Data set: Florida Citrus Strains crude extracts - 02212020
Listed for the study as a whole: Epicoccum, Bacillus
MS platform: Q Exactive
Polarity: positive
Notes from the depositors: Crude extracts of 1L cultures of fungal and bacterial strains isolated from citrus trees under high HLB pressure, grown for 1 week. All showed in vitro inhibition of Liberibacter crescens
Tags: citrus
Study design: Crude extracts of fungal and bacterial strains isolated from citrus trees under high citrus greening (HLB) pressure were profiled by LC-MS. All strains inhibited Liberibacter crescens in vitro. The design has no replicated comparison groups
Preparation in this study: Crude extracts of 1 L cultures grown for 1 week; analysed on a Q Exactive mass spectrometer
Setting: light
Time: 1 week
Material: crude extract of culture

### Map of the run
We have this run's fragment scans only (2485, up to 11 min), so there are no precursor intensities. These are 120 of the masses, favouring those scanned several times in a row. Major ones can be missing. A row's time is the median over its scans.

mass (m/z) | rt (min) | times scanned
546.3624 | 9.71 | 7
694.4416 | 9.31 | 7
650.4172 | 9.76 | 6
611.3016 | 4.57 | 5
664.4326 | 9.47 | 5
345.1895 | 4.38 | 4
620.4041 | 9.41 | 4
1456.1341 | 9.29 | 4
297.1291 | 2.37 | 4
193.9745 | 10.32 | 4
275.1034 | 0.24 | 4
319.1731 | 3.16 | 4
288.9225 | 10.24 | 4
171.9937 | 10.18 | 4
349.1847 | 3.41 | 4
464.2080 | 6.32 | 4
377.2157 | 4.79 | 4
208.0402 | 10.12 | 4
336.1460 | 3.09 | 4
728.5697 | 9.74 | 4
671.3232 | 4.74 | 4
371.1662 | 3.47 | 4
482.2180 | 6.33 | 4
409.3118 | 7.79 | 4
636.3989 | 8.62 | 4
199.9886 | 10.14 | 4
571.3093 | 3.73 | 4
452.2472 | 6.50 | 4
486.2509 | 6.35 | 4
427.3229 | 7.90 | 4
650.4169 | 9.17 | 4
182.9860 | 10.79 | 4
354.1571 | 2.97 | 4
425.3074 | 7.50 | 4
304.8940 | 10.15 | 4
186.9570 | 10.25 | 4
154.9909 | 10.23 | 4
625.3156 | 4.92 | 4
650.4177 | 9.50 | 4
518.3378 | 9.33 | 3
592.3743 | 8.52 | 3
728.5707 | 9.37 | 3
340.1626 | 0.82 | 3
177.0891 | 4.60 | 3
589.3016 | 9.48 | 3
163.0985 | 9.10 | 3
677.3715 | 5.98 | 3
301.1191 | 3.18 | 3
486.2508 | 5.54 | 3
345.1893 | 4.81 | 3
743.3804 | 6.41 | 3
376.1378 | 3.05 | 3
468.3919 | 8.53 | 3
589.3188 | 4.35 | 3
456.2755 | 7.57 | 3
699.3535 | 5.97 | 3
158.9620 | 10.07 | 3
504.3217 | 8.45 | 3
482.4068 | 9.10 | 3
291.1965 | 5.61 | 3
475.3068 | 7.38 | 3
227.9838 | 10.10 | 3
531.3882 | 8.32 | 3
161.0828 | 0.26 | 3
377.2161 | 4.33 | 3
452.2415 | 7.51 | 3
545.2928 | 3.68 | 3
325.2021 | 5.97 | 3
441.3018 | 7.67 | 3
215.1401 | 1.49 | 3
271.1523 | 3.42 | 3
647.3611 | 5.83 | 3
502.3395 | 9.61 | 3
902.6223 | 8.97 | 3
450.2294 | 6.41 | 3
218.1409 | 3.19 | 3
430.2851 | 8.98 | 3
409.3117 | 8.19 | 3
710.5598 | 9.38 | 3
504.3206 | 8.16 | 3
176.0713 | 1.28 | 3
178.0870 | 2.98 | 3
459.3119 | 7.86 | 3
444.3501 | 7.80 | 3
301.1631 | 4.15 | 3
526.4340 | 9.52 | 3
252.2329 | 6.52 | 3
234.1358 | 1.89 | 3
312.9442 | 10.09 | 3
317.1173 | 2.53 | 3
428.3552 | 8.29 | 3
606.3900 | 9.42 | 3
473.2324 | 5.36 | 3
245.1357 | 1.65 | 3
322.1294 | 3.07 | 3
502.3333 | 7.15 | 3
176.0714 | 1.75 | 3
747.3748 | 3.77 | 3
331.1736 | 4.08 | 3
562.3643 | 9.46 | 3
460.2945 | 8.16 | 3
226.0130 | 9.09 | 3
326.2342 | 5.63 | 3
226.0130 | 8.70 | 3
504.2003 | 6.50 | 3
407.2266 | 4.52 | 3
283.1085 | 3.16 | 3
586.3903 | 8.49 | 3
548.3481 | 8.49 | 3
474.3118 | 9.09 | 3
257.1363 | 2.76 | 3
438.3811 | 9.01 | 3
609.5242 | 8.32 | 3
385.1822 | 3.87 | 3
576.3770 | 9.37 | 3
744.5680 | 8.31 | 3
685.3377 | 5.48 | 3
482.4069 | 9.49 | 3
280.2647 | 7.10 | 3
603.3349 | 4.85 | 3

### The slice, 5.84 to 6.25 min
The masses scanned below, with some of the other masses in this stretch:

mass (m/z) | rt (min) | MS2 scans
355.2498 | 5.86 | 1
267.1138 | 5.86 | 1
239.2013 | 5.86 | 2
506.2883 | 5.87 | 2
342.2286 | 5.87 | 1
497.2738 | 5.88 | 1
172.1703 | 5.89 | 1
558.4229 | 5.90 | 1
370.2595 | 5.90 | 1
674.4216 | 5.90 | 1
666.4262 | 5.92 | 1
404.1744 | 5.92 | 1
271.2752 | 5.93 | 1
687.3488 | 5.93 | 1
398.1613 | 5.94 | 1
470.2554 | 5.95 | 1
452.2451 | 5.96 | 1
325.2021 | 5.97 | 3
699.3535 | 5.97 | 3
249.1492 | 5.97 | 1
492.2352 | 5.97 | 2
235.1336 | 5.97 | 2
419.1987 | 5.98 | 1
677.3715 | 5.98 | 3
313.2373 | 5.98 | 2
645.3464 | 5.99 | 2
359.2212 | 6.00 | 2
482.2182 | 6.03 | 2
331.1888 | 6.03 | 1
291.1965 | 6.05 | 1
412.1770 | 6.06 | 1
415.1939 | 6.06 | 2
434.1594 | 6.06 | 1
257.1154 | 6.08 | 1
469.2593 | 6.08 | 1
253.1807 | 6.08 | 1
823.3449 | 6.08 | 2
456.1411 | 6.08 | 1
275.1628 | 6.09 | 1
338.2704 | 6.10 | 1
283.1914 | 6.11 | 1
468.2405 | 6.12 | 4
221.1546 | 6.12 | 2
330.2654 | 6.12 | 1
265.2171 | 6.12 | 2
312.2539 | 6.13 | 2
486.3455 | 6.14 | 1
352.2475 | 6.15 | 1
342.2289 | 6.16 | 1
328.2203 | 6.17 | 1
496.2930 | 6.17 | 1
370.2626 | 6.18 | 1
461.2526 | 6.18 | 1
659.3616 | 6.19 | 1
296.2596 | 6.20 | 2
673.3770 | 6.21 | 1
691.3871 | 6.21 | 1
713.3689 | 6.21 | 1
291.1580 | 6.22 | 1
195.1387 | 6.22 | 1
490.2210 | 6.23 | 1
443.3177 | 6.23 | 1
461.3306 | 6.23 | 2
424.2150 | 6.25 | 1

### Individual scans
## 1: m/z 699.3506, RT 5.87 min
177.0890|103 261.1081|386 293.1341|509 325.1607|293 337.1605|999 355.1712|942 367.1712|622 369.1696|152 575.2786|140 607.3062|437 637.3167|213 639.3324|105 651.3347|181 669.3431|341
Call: Neutral losses: CH2O to 669.3431, C2H4O2 to 639.3324.

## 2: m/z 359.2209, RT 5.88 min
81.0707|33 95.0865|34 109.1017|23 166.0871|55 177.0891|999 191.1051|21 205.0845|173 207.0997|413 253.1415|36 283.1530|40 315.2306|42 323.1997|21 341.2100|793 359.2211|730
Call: Ion C20H32NaO4+, likely [M+Na]+ of C20H32O4; structure open.
Peaks:
359.2211 C20H32NaO4+ precursor
341.2100 C20H30NaO3+
315.2306 C19H32NaO2+
207.0997 C10H16NaO3+
205.0845 C10H14NaO3+
177.0891 C9H14NaO2+

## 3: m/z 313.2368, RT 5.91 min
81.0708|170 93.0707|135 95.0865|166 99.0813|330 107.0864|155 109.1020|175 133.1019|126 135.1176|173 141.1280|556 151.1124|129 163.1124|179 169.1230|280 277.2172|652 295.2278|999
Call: The ion is C18H33O4+.
Peaks:
295.2278 C18H31O3+
277.2172 C18H29O2+
169.1230 C10H17O2+
163.1124 C11H15O+
151.1124 C10H15O+
141.1280 C9H17O+
135.1176 C10H15+
133.1019 C10H13+
109.1020 C8H13+
107.0864 C8H11+
99.0813 C6H11O+
95.0865 C7H11+
93.0707 C7H9+
81.0708 C6H9+

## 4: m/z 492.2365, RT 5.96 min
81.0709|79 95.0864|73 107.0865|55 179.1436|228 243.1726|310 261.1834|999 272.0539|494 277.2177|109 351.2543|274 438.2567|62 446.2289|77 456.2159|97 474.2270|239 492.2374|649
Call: Ion C27H35NNaO6+, likely [M+Na]+ of C27H35NO6; structure open. Another ion of the same compound would help confirm this.
Peaks:
492.2374 C27H35NNaO6+ precursor
474.2270 C27H33NNaO5+
277.2177 C18H29O2+
272.0539 C12H11NNaO5+
261.1834 C15H26NaO2+
243.1726 C15H24NaO+
179.1436 C12H19O+
107.0865 C8H11+
95.0864 C7H11+
81.0709 C6H9+

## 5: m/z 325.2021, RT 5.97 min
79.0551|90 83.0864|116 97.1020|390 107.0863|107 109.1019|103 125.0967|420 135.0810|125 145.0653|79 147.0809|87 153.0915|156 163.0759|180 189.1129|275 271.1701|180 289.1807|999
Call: The ion is C18H29O5+.
Peaks:
289.1807 C18H25O3+
271.1701 C18H23O2+
189.1129 C9H17O4+
163.0759 C10H11O2+
153.0915 C9H13O2+
147.0809 C10H11O+
145.0653 C10H9O+
135.0810 C9H11O+
125.0967 C8H13O+
109.1019 C8H13+
107.0863 C8H11+
97.1020 C7H13+
83.0864 C6H11+
79.0551 C6H7+

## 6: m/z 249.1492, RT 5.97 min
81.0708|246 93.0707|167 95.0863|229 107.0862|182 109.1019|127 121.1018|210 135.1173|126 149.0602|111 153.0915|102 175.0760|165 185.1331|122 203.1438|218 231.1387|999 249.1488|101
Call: Ion C15H21O3+, likely [M+H]+ of C15H20O3; structure open.
Peaks:
249.1488 C15H21O3+ precursor
231.1387 C15H19O2+
203.1438 C14H19O+
185.1331 C14H17+
175.0760 C11H11O2+
153.0915 C9H13O2+
149.0602 C9H9O2+
135.1173 C10H15+
121.1018 C9H13+
109.1019 C8H13+
107.0862 C8H11+
95.0863 C7H11+
93.0707 C7H9+
81.0708 C6H9+

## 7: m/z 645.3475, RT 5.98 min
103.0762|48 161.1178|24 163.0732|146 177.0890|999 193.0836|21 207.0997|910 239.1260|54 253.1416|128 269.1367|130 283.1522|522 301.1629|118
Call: Unassigned.

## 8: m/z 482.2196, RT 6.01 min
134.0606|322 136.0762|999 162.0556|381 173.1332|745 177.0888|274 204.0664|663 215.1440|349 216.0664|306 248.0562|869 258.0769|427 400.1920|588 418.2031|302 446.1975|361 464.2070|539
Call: Formula only (level 4): ion C27H32NO7+; adduct uncertain.
Peaks:
446.1975 C27H28NO5+
418.2031 C26H28NO4+
400.1920 C26H26NO3+
258.0769 C14H12NO4+
248.0562 C12H10NO5+
216.0664 C12H10NO3+
215.1440 C15H19O+
204.0664 C11H10NO3+
173.1332 C13H17+
162.0556 C9H8NO2+
136.0762 C8H10NO+
134.0606 C8H8NO+

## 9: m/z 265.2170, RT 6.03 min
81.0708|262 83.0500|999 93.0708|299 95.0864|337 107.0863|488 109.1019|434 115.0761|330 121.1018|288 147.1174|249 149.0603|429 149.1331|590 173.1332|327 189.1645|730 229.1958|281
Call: The ion is C17H29O2+.
Peaks:
229.1958 C17H25+
189.1645 C14H21+
149.1331 C11H17+
147.1174 C11H15+
121.1018 C9H13+
115.0761 C6H11O2+
109.1019 C8H13+
107.0863 C8H11+
95.0864 C7H11+
93.0708 C7H9+
83.0500 C5H7O+
81.0708 C6H9+

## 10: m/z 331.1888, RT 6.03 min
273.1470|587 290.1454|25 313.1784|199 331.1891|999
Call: Ion formula probably C18H28NaO4+.
Peaks:
331.1891 C18H28NaO4+ precursor
313.1784 C18H26NaO3+
273.1470 C15H22NaO3+

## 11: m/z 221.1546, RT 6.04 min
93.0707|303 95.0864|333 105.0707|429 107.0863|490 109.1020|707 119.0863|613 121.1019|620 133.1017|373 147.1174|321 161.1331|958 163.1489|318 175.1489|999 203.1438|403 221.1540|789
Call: The ion is C14H21O2+.
Peaks:
221.1540 C14H21O2+ precursor
203.1438 C14H19O+
175.1489 C13H19+
163.1489 C12H19+
161.1331 C12H17+
147.1174 C11H15+
133.1017 C10H13+
121.1019 C9H13+
119.0863 C9H11+
109.1020 C8H13+
107.0863 C8H11+
105.0707 C8H9+
95.0864 C7H11+
93.0707 C7H9+

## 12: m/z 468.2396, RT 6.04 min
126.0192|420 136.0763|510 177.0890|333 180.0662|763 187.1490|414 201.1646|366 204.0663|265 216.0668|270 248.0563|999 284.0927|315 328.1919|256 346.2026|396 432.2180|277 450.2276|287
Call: The ion is C27H34NO6+.
Peaks:
432.2180 C27H30NO4+
346.2026 C20H28NO4+
328.1919 C20H26NO3+
284.0927 C16H14NO4+
248.0563 C12H10NO5+
216.0668 C12H10NO3+
204.0663 C11H10NO3+
201.1646 C15H21+
187.1490 C14H19+
180.0662 C9H10NO3+
136.0763 C8H10NO+
126.0192 C5H4NO3+

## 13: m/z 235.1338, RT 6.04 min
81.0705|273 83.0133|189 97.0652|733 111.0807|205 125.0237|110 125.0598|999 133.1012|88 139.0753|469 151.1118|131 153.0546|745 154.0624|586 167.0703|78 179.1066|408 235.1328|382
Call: The ion is C14H19O3+.
Peaks:
235.1328 C14H19O3+ precursor
167.0703 C9H11O3+
154.0624 C8H10O3+•
153.0546 C8H9O3+
151.1118 C10H15O+
139.0753 C8H11O2+
133.1012 C10H13+
125.0598 C7H9O2+
125.0237 C6H5O3+
111.0807 C7H11O+
97.0652 C6H9O+
83.0133 C4H3O2+
81.0705 C6H9+

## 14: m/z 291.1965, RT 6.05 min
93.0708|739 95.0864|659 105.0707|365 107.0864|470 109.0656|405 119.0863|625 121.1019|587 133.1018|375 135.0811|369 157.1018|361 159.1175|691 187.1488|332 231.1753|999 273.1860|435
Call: The ion is C18H27O3+.
Peaks:
273.1860 C18H25O2+
231.1753 C16H23O+
187.1488 C14H19+
159.1175 C12H15+
157.1018 C12H13+
135.0811 C9H11O+
133.1018 C10H13+
121.1019 C9H13+
119.0863 C9H11+
109.0656 C7H9O+
107.0864 C8H11+
105.0707 C8H9+
95.0864 C7H11+
93.0708 C7H9+

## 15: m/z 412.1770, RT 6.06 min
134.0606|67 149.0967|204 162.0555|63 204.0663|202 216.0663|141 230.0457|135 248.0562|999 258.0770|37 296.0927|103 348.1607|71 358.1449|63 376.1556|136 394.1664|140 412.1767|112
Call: The ion is C23H26NO6+.
Peaks:
412.1767 C23H26NO6+ precursor
394.1664 C23H24NO5+
376.1556 C23H22NO4+
358.1449 C23H20NO3+
348.1607 C22H22NO3+
296.0927 C17H14NO4+
248.0562 C12H10NO5+
230.0457 C12H8NO4+
216.0663 C12H10NO3+
204.0663 C11H10NO3+
162.0555 C9H8NO2+
149.0967 C10H13O+
134.0606 C8H8NO+

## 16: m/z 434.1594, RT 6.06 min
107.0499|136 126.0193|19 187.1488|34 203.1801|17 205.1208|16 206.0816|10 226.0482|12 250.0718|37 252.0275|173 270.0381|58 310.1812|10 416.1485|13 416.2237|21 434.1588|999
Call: Ion formula probably C23H25NNaO6+.
Peaks:
434.1588 C23H25NNaO6+ precursor
416.1485 C23H23NNaO5+
310.1812 C20H24NO2+
270.0381 C12H9NNaO5+
252.0275 C12H7NNaO4+
250.0718 C12H12NO5+
226.0482 C11H9NNaO3+
206.0816 C11H12NO3+
205.1208 C11H18NaO2+
187.1488 C14H19+
126.0193 C5H4NO3+
107.0499 C7H7O+

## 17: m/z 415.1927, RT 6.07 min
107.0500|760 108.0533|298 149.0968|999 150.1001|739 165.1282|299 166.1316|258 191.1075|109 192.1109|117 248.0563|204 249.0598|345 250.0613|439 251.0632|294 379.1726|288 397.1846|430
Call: Neutral losses: 2 H2O to 379.1726. By mass alone: 165.1282 C11H17O+, 149.0968 C10H13O+, 107.0500 C7H7O+.

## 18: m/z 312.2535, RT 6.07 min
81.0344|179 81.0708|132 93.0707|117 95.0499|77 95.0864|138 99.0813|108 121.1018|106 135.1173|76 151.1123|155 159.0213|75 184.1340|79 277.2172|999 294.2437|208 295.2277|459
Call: The ion is C18H34NO3+.
Peaks:
295.2277 C18H31O3+
294.2437 C18H32NO2+
277.2172 C18H29O2+
184.1340 C10H18NO2+
151.1123 C10H15O+
135.1173 C10H15+
121.1018 C9H13+
99.0813 C6H11O+
95.0864 C7H11+
95.0499 C6H7O+
93.0707 C7H9+
81.0708 C6H9+
81.0344 C5H5O+

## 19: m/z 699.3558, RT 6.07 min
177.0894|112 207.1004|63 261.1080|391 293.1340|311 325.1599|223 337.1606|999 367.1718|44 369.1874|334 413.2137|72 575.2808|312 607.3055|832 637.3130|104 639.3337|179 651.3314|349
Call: C36H44FN10O4+ fits the precursor's mass; [M+H]+ of C36H43FN10O4. Structure not assigned.
Peaks:
651.3314 C35H41N9O4+•
639.3337 C34H40FN10O2+
637.3130 C34H39N9O4+•
261.1080 C19H14F+
177.0894 C7H9N6+

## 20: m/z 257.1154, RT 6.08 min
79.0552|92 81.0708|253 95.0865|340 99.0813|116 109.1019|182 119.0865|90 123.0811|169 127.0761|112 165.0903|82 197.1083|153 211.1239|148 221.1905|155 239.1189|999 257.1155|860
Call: The ion is C14H18NaO3+. Another ion of the same compound would help confirm this.

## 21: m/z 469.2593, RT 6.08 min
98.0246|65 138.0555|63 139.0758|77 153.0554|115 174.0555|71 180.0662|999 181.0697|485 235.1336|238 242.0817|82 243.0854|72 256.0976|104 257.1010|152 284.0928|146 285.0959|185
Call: Ion formula probably C28H37O6+. This scan alone may not settle the call. Some main peaks are unassigned, so the spectrum may be mixed.

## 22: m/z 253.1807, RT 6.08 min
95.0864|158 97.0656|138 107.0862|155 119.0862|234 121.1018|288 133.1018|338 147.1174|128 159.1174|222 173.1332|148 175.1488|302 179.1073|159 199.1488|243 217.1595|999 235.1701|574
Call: The ion is C15H25O3+.
Peaks:
235.1701 C15H23O2+
217.1595 C15H21O+
199.1488 C15H19+
179.1073 C11H15O2+
175.1488 C13H19+
173.1332 C13H17+
159.1174 C12H15+
147.1174 C11H15+
133.1018 C10H13+
121.1018 C9H13+
119.0862 C9H11+
107.0862 C8H11+
97.0656 C6H9O+
95.0864 C7H11+

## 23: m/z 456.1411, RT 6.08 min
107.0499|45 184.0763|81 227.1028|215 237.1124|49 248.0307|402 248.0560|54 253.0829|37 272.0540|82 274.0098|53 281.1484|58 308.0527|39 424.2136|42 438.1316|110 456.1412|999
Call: Neutral losses: H2O to 438.1316. By mass alone: 107.0499 C7H7O+.

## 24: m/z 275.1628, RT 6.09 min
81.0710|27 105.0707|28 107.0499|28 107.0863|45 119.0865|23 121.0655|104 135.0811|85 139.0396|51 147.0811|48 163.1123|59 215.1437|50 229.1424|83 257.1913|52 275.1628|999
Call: Ion formula probably C15H24NaO3+.
Peaks:
275.1628 C15H24NaO3+ precursor
215.1437 C15H19O+
163.1123 C11H15O+
147.0811 C10H11O+
139.0396 C7H7O3+
135.0811 C9H11O+
121.0655 C8H9O+
119.0865 C9H11+
107.0863 C8H11+
107.0499 C7H7O+
105.0707 C8H9+
81.0710 C6H9+

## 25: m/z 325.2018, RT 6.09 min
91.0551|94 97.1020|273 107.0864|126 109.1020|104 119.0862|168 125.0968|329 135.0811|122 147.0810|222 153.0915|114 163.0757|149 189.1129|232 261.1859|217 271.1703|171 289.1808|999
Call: Ion C18H29O5+, likely [M+H]+ of C18H28O5; structure open.
Peaks:
289.1808 C18H25O3+
271.1703 C18H23O2+
261.1859 C17H25O2+
189.1129 C9H17O4+
163.0757 C10H11O2+
153.0915 C9H13O2+
147.0810 C10H11O+
135.0811 C9H11O+
125.0968 C8H13O+
119.0862 C9H11+
109.1020 C8H13+
107.0864 C8H11+
97.1020 C7H13+
91.0551 C7H7+

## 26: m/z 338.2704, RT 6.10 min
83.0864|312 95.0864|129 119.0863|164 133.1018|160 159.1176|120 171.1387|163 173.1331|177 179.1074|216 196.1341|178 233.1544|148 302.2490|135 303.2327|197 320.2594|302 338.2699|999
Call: The ion is C20H36NO3+.
Peaks:
338.2699 C20H36NO3+ precursor
320.2594 C20H34NO2+
303.2327 C20H31O2+
302.2490 C20H32NO+
196.1341 C11H18NO2+
179.1074 C11H15O2+
173.1331 C13H17+
171.1387 C10H19O2+
159.1176 C12H15+
133.1018 C10H13+
119.0863 C9H11+
95.0864 C7H11+
83.0864 C6H11+

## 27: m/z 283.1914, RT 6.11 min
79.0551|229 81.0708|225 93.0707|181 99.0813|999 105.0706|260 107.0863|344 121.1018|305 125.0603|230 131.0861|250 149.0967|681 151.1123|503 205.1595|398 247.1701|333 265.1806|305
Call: The ion is C16H27O4+.
Peaks:
265.1806 C16H25O3+
247.1701 C16H23O2+
205.1595 C14H21O+
151.1123 C10H15O+
149.0967 C10H13O+
131.0861 C10H11+
125.0603 C7H9O2+
121.1018 C9H13+
107.0863 C8H11+
105.0706 C8H9+
99.0813 C6H11O+
93.0707 C7H9+
81.0708 C6H9+
79.0551 C6H7+

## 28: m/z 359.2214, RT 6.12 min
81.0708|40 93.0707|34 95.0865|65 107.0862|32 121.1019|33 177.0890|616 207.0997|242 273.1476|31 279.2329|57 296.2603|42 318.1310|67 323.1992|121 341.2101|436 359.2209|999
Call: Ion C20H32NaO4+, likely [M+Na]+ of C20H32O4; structure open.
Peaks:
359.2209 C20H32NaO4+ precursor
341.2101 C20H30NaO3+
279.2329 C18H31O2+
273.1476 C15H22NaO3+
207.0997 C10H16NaO3+
177.0890 C9H14NaO2+
121.1019 C9H13+
107.0862 C8H11+
95.0865 C7H11+
93.0707 C7H9+
81.0708 C6H9+

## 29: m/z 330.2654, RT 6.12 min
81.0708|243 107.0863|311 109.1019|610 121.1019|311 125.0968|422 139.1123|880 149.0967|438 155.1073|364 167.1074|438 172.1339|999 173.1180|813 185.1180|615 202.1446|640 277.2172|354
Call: The ion is C18H36NO4+.
Peaks:
277.2172 C18H29O2+
202.1446 C10H20NO3+
185.1180 C10H17O3+
173.1180 C9H17O3+
172.1339 C9H18NO2+
167.1074 C10H15O2+
155.1073 C9H15O2+
149.0967 C10H13O+
139.1123 C9H15O+
125.0968 C8H13O+
121.1019 C9H13+
109.1019 C8H13+
107.0863 C8H11+
81.0708 C6H9+

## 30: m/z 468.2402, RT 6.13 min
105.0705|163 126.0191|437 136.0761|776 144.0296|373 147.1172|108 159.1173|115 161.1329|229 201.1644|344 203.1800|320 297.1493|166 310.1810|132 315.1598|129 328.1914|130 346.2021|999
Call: The ion is C27H34NO6+.
Peaks:
346.2021 C20H28NO4+
328.1914 C20H26NO3+
315.1598 C19H23O4+
310.1810 C20H24NO2+
297.1493 C19H21O3+
203.1800 C15H23+
201.1644 C15H21+
161.1329 C12H17+
159.1173 C12H15+
147.1172 C11H15+
144.0296 C5H6NO4+
136.0761 C8H10NO+
126.0191 C5H4NO3+
105.0705 C8H9+

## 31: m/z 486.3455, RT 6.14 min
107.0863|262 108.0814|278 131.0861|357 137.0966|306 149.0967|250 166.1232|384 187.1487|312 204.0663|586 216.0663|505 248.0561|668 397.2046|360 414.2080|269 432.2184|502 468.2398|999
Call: By mass alone: 149.0967 C10H13O+, 137.0966 C9H13O+, 131.0861 C10H11+, 108.0814 C7H10N+, 107.0863 C8H11+.

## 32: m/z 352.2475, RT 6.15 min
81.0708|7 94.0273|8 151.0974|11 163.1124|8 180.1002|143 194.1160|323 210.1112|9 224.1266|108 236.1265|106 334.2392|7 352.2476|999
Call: Ion C18H35NNaO4+, likely [M+Na]+ of C18H35NO4; structure open.
Peaks:
352.2476 C18H35NNaO4+ precursor
236.1265 C11H19NNaO3+
224.1266 C10H19NNaO3+
194.1160 C9H17NNaO2+
180.1002 C8H15NNaO2+

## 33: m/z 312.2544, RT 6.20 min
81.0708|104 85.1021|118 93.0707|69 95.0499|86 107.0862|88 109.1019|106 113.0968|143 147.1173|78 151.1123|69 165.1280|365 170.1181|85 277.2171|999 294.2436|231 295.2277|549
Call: The ion is C18H34NO3+.
Peaks:
295.2277 C18H31O3+
294.2436 C18H32NO2+
277.2171 C18H29O2+
170.1181 C9H16NO2+
165.1280 C11H17O+
151.1123 C10H15O+
147.1173 C11H15+
113.0968 C7H13O+
109.1019 C8H13+
107.0862 C8H11+
95.0499 C6H7O+
93.0707 C7H9+
85.1021 C6H13+
81.0708 C6H9+

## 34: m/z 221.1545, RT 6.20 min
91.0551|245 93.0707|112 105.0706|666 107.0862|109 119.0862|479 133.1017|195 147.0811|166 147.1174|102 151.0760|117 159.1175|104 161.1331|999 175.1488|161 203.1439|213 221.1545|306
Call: The ion is C14H21O2+.
Peaks:
221.1545 C14H21O2+ precursor
203.1439 C14H19O+
175.1488 C13H19+
161.1331 C12H17+
159.1175 C12H15+
151.0760 C9H11O2+
147.1174 C11H15+
147.0811 C10H11O+
133.1017 C10H13+
119.0862 C9H11+
107.0862 C8H11+
105.0706 C8H9+
93.0707 C7H9+
91.0551 C7H7+

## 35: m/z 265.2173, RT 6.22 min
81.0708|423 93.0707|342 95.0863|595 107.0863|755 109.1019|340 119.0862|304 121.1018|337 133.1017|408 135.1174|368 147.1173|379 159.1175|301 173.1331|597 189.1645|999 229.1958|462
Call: The ion is C17H29O2+.
Peaks:
229.1958 C17H25+
189.1645 C14H21+
147.1173 C11H15+
135.1174 C10H15+
133.1017 C10H13+
121.1018 C9H13+
119.0862 C9H11+
109.1019 C8H13+
107.0863 C8H11+
95.0863 C7H11+
93.0707 C7H9+
81.0708 C6H9+

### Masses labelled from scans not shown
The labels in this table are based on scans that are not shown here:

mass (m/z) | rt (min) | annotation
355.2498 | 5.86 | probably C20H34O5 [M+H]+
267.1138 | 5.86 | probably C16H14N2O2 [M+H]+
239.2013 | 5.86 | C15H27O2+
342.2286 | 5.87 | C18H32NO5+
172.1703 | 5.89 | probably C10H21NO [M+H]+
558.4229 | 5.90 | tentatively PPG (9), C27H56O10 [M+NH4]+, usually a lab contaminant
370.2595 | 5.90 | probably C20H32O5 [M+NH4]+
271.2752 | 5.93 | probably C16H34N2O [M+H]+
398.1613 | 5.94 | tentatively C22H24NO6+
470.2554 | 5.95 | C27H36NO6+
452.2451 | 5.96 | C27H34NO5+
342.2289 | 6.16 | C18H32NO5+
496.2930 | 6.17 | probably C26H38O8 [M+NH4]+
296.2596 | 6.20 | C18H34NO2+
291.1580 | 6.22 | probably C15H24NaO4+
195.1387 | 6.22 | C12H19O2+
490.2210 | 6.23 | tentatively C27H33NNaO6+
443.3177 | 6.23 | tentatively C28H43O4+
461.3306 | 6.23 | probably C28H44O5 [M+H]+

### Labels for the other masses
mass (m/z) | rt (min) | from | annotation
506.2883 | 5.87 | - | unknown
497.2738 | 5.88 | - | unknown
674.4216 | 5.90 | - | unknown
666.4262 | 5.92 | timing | probably [2M+NH4]+ of the molecule that gives 325.2021 (C18H28O5)
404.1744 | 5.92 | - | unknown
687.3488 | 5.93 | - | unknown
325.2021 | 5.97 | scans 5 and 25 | probably C18H28O5 [M+H]+
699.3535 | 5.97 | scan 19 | probably C36H43FN10O4 [M+H]+
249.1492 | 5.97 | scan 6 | probably C15H20O3 [M+H]+
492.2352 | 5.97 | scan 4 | probably C27H35NO6 [M+Na]+
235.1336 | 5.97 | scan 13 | C14H19O3+
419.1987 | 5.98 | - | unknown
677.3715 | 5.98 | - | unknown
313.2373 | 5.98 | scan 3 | C18H33O4+
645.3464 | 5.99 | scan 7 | unknown
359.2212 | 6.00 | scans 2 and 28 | probably C20H32O4 [M+Na]+
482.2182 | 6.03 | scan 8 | C27H32NO7+
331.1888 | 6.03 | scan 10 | tentatively C18H28NaO4+
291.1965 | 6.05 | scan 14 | C18H27O3+
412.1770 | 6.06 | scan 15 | C23H26NO6+
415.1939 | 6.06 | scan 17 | unknown
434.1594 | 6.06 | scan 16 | tentatively C23H25NNaO6+
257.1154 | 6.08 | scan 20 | probably C14H18NaO3+
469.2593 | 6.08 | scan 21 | tentatively C28H37O6+ (the spectrum may be mixed)
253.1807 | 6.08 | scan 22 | C15H25O3+
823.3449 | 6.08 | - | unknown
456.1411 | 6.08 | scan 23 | unknown
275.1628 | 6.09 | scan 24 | tentatively C15H24NaO3+
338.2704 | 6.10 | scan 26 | C20H36NO3+
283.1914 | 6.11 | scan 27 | C16H27O4+
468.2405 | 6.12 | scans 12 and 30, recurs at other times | C27H34NO6+ (perhaps background, or a peak's tail)
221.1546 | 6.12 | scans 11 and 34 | C14H21O2+
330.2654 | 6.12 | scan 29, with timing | probably [M+H]+ of the molecule that gives 352.2475 (C18H35NO4)
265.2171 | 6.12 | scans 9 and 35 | C17H29O2+
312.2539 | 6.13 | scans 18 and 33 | C18H34NO3+
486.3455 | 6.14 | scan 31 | unknown
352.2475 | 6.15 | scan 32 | probably C18H35NO4 [M+Na]+
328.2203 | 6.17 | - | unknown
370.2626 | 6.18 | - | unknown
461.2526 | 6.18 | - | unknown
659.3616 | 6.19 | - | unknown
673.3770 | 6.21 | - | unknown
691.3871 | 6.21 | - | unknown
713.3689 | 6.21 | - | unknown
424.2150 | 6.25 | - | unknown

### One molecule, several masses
- At 5.97 min, 2 masses probably come from one molecule, C18H28O5: 325.2021 [M+H]+ and 666.4262 [2M+NH4]+.
- At 6.15 min, 2 masses probably come from one molecule, C18H35NO4: 352.2475 [M+Na]+ and 330.2654 [M+H]+.